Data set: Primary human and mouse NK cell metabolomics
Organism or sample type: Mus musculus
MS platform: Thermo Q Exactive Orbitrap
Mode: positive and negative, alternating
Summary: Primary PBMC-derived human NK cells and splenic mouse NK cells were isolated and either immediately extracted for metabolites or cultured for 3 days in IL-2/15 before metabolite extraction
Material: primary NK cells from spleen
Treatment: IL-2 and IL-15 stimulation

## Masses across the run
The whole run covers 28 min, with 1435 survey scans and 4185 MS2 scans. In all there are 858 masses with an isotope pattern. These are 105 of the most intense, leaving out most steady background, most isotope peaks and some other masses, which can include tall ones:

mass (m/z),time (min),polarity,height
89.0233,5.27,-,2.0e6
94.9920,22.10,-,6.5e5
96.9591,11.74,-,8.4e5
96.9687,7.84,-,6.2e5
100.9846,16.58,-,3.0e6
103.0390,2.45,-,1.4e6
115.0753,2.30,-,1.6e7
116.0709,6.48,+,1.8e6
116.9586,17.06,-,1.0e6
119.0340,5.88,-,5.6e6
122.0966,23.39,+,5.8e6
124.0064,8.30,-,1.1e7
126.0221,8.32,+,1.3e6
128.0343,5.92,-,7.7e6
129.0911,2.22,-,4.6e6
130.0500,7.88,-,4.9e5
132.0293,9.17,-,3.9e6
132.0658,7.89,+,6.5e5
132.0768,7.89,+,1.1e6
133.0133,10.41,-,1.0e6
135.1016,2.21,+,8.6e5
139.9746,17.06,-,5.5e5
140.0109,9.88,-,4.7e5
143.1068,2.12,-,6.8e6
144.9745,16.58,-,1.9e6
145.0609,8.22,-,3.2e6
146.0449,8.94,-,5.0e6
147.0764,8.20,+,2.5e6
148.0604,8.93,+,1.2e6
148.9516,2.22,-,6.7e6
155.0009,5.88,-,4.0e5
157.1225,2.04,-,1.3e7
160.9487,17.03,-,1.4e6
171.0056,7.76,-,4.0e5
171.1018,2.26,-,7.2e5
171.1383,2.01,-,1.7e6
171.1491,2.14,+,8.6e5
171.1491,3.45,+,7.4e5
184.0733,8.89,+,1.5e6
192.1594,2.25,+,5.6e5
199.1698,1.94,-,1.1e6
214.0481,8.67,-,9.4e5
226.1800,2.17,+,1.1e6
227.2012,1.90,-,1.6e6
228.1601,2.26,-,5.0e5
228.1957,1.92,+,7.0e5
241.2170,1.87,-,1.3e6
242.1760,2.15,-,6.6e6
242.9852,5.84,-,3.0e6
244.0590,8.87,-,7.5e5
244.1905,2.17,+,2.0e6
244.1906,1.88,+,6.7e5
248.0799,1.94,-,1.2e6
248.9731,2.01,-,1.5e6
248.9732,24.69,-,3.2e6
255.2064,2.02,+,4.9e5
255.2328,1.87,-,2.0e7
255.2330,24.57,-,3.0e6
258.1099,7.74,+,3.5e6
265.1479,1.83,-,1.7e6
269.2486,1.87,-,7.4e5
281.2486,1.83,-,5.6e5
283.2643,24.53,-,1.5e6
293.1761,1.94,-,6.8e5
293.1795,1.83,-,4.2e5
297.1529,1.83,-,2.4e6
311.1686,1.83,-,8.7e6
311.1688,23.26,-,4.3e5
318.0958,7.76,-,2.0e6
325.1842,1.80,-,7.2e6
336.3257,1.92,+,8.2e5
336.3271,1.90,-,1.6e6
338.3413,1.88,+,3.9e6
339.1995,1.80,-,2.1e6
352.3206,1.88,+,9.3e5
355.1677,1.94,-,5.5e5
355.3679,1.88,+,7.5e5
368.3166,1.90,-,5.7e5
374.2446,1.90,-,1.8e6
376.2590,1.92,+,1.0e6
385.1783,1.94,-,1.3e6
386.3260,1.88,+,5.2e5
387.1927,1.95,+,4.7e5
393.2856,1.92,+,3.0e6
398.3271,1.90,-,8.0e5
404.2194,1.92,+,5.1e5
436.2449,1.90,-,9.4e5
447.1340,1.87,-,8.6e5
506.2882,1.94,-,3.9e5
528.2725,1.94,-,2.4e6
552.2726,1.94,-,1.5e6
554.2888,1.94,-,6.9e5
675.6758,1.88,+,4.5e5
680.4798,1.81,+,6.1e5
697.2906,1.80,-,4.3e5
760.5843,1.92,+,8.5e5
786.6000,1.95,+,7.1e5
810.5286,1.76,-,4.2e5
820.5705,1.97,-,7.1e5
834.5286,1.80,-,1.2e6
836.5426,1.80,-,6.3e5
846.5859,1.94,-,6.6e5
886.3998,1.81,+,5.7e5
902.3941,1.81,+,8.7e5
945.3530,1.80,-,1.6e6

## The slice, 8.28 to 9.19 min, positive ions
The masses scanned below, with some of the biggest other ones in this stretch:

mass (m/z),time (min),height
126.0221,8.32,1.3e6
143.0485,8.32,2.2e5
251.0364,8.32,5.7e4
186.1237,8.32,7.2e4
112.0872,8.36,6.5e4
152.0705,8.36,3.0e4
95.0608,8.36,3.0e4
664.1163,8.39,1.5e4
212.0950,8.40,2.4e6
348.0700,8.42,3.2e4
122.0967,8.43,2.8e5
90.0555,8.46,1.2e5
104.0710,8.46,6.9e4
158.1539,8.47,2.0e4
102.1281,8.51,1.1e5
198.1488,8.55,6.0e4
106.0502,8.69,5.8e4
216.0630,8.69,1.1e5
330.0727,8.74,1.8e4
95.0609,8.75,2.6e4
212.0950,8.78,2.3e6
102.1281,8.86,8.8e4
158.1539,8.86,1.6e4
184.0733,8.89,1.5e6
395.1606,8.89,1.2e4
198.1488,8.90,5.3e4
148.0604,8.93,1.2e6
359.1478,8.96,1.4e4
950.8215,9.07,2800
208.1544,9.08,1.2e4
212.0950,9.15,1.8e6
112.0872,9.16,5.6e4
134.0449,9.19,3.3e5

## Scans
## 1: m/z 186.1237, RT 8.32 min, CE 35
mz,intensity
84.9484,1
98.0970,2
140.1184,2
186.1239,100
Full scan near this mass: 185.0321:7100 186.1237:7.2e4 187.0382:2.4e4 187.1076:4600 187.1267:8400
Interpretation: Best ion formula, uncertain: C8H16N3O2+.
Candidates for C8H15N3O2 [M+H]+, with the chance of each:
5-butyl-3-(hydroxyamino)-2,5-dihydro-1H-pyrazin-6-one, CCCCC1N=C(NO)CNC1=O: 0.12
CC(C)CC1N=C(NO)CNC1=O: 0.04
none of these: 0.84

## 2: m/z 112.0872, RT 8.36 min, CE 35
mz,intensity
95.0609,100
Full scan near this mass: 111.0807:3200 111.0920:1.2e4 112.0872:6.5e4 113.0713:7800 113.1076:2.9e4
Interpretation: Likely formula C5H9N3 ([M+H]+, ion C5H10N3+).
Candidates for C5H9N3 [M+H]+, with the chance of each:
Histamine, NCCc1c[nH]cn1: 0.15
none of these: 0.85

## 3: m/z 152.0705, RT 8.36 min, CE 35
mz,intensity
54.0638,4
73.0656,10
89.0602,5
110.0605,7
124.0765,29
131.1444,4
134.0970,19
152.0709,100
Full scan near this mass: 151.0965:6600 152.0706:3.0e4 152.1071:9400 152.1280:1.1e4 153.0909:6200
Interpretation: Composition C8H10NO2+; not identified further.

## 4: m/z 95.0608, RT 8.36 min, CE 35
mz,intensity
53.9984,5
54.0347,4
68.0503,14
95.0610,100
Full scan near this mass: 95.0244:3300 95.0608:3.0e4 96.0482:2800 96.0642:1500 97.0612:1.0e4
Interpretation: Likely formula C5H6N2 ([M+H]+, ion C5H7N2+).
Candidates for C5H6N2 [M+H]+, with the chance of each:
2-methylpyrazine, Cc1cnccn1: 0.31
none of these: 0.69

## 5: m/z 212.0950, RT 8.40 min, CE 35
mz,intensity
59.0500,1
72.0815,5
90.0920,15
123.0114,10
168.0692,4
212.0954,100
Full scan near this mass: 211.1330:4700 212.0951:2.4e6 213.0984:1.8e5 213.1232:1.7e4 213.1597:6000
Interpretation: Composition C7H18NO4S+; not identified further. Class: Organic sulfonic acids and derivatives.

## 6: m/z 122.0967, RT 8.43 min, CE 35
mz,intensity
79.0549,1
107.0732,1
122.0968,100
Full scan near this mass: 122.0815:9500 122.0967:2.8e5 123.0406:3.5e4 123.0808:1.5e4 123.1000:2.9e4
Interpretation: Likely formula C8H11N ([M+H]+, ion C8H12N+). Class: Pyridines and derivatives. This scan alone may not settle the call.
Candidates for C8H11N [M+H]+, with the chance of each:
2,4,6-Trimethylpyridine, Cc1cc(C)nc(C)c1: 0.35
2,3,6-trimethylpyridine, Cc1ccc(C)c(C)n1: 0.04
none of these: 0.61

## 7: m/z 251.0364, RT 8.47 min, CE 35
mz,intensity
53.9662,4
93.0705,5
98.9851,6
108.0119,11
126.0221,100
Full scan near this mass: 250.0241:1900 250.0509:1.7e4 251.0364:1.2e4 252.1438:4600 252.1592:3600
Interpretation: Composition C4H15N2O6S2+; not identified further.

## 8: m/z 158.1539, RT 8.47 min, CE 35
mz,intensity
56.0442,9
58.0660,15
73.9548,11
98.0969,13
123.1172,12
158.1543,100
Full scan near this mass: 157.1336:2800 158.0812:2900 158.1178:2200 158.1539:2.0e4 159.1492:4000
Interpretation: Composition C9H20NO+; not identified further.
Candidates, with the chance of each:
2,2,6,6-Tetramethyl-4-piperidinol, CC1(C)CC(O)CC(C)(C)N1 as [M+H]+: 0.43
1-(1,1-dimethylpiperidin-1-ium-2-yl)ethanol, CC(O)C1CCCC[N+]1(C)C as [M]+: 0.12
Pinidinol, CC(O)CC1CCCC(C)N1 as [M+H]+: 0.03
none of these: 0.42

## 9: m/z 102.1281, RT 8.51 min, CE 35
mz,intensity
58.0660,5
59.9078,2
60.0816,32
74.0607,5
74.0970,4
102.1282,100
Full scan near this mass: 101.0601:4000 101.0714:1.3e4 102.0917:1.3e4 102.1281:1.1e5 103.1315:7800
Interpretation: Composition C6H16N+; not identified further. Class: Organonitrogen compounds.

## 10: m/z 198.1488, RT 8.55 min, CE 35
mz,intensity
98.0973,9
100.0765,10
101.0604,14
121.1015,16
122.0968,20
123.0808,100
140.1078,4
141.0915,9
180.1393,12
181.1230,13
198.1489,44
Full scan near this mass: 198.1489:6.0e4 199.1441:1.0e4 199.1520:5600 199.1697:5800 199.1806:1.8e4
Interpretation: Composition C11H20NO2+; not identified further.

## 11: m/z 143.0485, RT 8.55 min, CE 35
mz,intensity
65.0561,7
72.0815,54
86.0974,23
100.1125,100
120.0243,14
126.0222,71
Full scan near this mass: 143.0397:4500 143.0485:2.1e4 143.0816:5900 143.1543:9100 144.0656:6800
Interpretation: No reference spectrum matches. No formula scored well. Precursor loses NH3 to 126.0222. The spectrum may be mixed.

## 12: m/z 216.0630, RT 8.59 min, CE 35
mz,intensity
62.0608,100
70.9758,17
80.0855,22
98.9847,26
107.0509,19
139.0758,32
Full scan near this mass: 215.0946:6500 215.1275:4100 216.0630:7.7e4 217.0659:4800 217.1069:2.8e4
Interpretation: [M+H]+ of C5H14NO6P, probably glycerol-3-phosphoethanolamine, NCCOP(=O)(O)OCC(O)CO.
Candidates for C5H14NO6P [M+H]+, with the chance of each:
glycerol-3-phosphoethanolamine, NCCOP(=O)(O)OCC(O)CO: 0.83
none of these: 0.17

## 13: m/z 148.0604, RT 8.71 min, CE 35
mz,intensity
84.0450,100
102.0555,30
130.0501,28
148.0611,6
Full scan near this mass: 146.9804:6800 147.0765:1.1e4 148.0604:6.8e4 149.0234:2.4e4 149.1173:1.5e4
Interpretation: [M+H]+ of C5H9NO4; probably glutamic acid, NC(CCC(=O)O)C(=O)O or a near isomer. Class: Carboxylic acids and derivatives.
Candidates for C5H9NO4 [M+H]+, with the chance of each:
glutamic acid, NC(CCC(=O)O)C(=O)O: 0.47
none of these: 0.53

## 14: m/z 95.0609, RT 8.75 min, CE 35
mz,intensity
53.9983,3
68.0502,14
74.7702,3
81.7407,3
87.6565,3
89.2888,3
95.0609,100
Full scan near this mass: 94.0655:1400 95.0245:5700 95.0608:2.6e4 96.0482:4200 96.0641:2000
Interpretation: Likely formula C5H6N2 ([M+H]+, ion C5H7N2+).

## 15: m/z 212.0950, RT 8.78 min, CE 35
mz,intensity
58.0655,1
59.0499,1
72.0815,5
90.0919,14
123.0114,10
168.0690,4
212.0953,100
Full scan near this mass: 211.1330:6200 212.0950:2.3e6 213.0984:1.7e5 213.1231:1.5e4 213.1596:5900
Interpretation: Composition C7H18NO4S+; not identified further. Class: Organic sulfonic acids and derivatives.

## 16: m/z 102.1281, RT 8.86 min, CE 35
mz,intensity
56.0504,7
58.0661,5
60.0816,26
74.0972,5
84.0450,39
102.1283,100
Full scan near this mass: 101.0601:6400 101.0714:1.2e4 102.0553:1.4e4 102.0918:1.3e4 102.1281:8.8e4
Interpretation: Composition C6H16N+; not identified further.

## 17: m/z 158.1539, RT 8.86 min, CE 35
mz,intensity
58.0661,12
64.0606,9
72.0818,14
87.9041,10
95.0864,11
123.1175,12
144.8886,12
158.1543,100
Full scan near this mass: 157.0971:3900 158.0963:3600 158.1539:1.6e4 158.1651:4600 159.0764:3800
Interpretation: Best ion formula, uncertain: C9H20NO+. The spectrum may be mixed.
Candidates, with the chance of each:
2,2,6,6-Tetramethyl-4-piperidinol, CC1(C)CC(O)CC(C)(C)N1 as [M+H]+: 0.27
2-(6,6-dimethyloxan-2-yl)ethanamine, CC1(C)CCCC(CCN)O1 as [M+H]+: 0.10
1-(1,1-dimethylpiperidin-1-ium-2-yl)ethanol, CC(O)C1CCCC[N+]1(C)C as [M]+: 0.06
none of these: 0.57

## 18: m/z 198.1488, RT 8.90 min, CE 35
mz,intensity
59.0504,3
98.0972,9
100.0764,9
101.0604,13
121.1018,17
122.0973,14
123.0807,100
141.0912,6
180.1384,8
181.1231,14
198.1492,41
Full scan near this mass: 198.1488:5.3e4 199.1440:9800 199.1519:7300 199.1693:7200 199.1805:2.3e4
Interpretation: Composition C11H20NO2+; not identified further.

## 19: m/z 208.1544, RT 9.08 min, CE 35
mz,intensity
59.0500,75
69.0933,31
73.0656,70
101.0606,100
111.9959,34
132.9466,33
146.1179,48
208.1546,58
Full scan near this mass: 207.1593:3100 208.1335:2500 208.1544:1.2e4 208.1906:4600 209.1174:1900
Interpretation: Best ion formula, uncertain: C9H22NO4+.

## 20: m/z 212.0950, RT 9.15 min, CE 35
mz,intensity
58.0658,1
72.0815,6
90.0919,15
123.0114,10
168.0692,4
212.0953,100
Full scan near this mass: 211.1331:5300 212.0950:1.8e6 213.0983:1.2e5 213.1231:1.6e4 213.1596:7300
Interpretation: Composition C7H18NO4S+; not identified further. Class: Organic sulfonic acids and derivatives.

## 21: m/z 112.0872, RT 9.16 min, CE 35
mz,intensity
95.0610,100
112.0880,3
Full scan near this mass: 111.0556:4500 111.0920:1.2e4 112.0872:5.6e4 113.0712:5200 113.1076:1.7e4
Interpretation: Likely formula C5H9N3 ([M+H]+, ion C5H10N3+).
Candidates for C5H9N3 [M+H]+, with the chance of each:
Betazole, NCCc1ccn[nH]1: 0.30
Histamine, NCCc1c[nH]cn1: 0.04
none of these: 0.66

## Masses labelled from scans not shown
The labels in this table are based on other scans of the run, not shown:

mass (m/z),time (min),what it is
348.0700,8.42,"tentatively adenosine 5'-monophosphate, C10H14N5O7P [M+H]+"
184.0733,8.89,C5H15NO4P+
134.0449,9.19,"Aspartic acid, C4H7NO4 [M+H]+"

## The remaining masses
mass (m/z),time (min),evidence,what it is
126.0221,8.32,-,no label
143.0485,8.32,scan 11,no label
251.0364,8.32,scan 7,C4H15N2O6S2+
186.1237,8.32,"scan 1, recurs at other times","tentatively C8H16N3O2+ (perhaps background, or a peak's tail)"
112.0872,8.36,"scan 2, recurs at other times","probably C5H9N3 [M+H]+ (perhaps background, or a peak's tail)"
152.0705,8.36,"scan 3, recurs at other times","probably C8H10NO2+ (perhaps background, or a peak's tail)"
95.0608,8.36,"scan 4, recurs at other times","probably C5H6N2 [M+H]+ (perhaps background, or a peak's tail)"
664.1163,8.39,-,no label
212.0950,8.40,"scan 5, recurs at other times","C7H18NO4S+ (perhaps background, or a peak's tail)"
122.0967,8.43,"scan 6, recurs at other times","probably C8H11N [M+H]+ (perhaps background, or a peak's tail)"
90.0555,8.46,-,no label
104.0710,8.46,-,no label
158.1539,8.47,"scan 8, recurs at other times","C9H20NO+ (perhaps background, or a peak's tail)"
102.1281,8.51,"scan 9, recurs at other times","C6H16N+ (perhaps background, or a peak's tail)"
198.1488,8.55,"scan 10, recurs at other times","C11H20NO2+ (perhaps background, or a peak's tail)"
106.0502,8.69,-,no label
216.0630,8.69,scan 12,"likely glycerol-3-phosphoethanolamine, C5H14NO6P [M+H]+"
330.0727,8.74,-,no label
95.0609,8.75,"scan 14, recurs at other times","probably C5H6N2 [M+H]+ (perhaps background, or a peak's tail)"
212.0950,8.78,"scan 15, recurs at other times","C7H18NO4S+ (perhaps background, or a peak's tail)"
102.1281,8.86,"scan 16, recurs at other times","probably C6H16N+ (perhaps background, or a peak's tail)"
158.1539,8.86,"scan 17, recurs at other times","tentatively C9H20NO+ (the spectrum may be mixed) (perhaps background, or a peak's tail)"
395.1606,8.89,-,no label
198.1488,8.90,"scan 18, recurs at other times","C11H20NO2+ (perhaps background, or a peak's tail)"
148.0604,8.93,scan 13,"likely glutamic acid or an isomer, C5H9NO4 [M+H]+"
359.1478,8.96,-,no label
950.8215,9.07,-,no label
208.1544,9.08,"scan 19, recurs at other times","tentatively C9H22NO4+ (perhaps background, or a peak's tail)"
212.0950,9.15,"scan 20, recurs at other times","C7H18NO4S+ (perhaps background, or a peak's tail)"
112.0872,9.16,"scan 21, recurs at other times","probably C5H9N3 [M+H]+ (perhaps background, or a peak's tail)"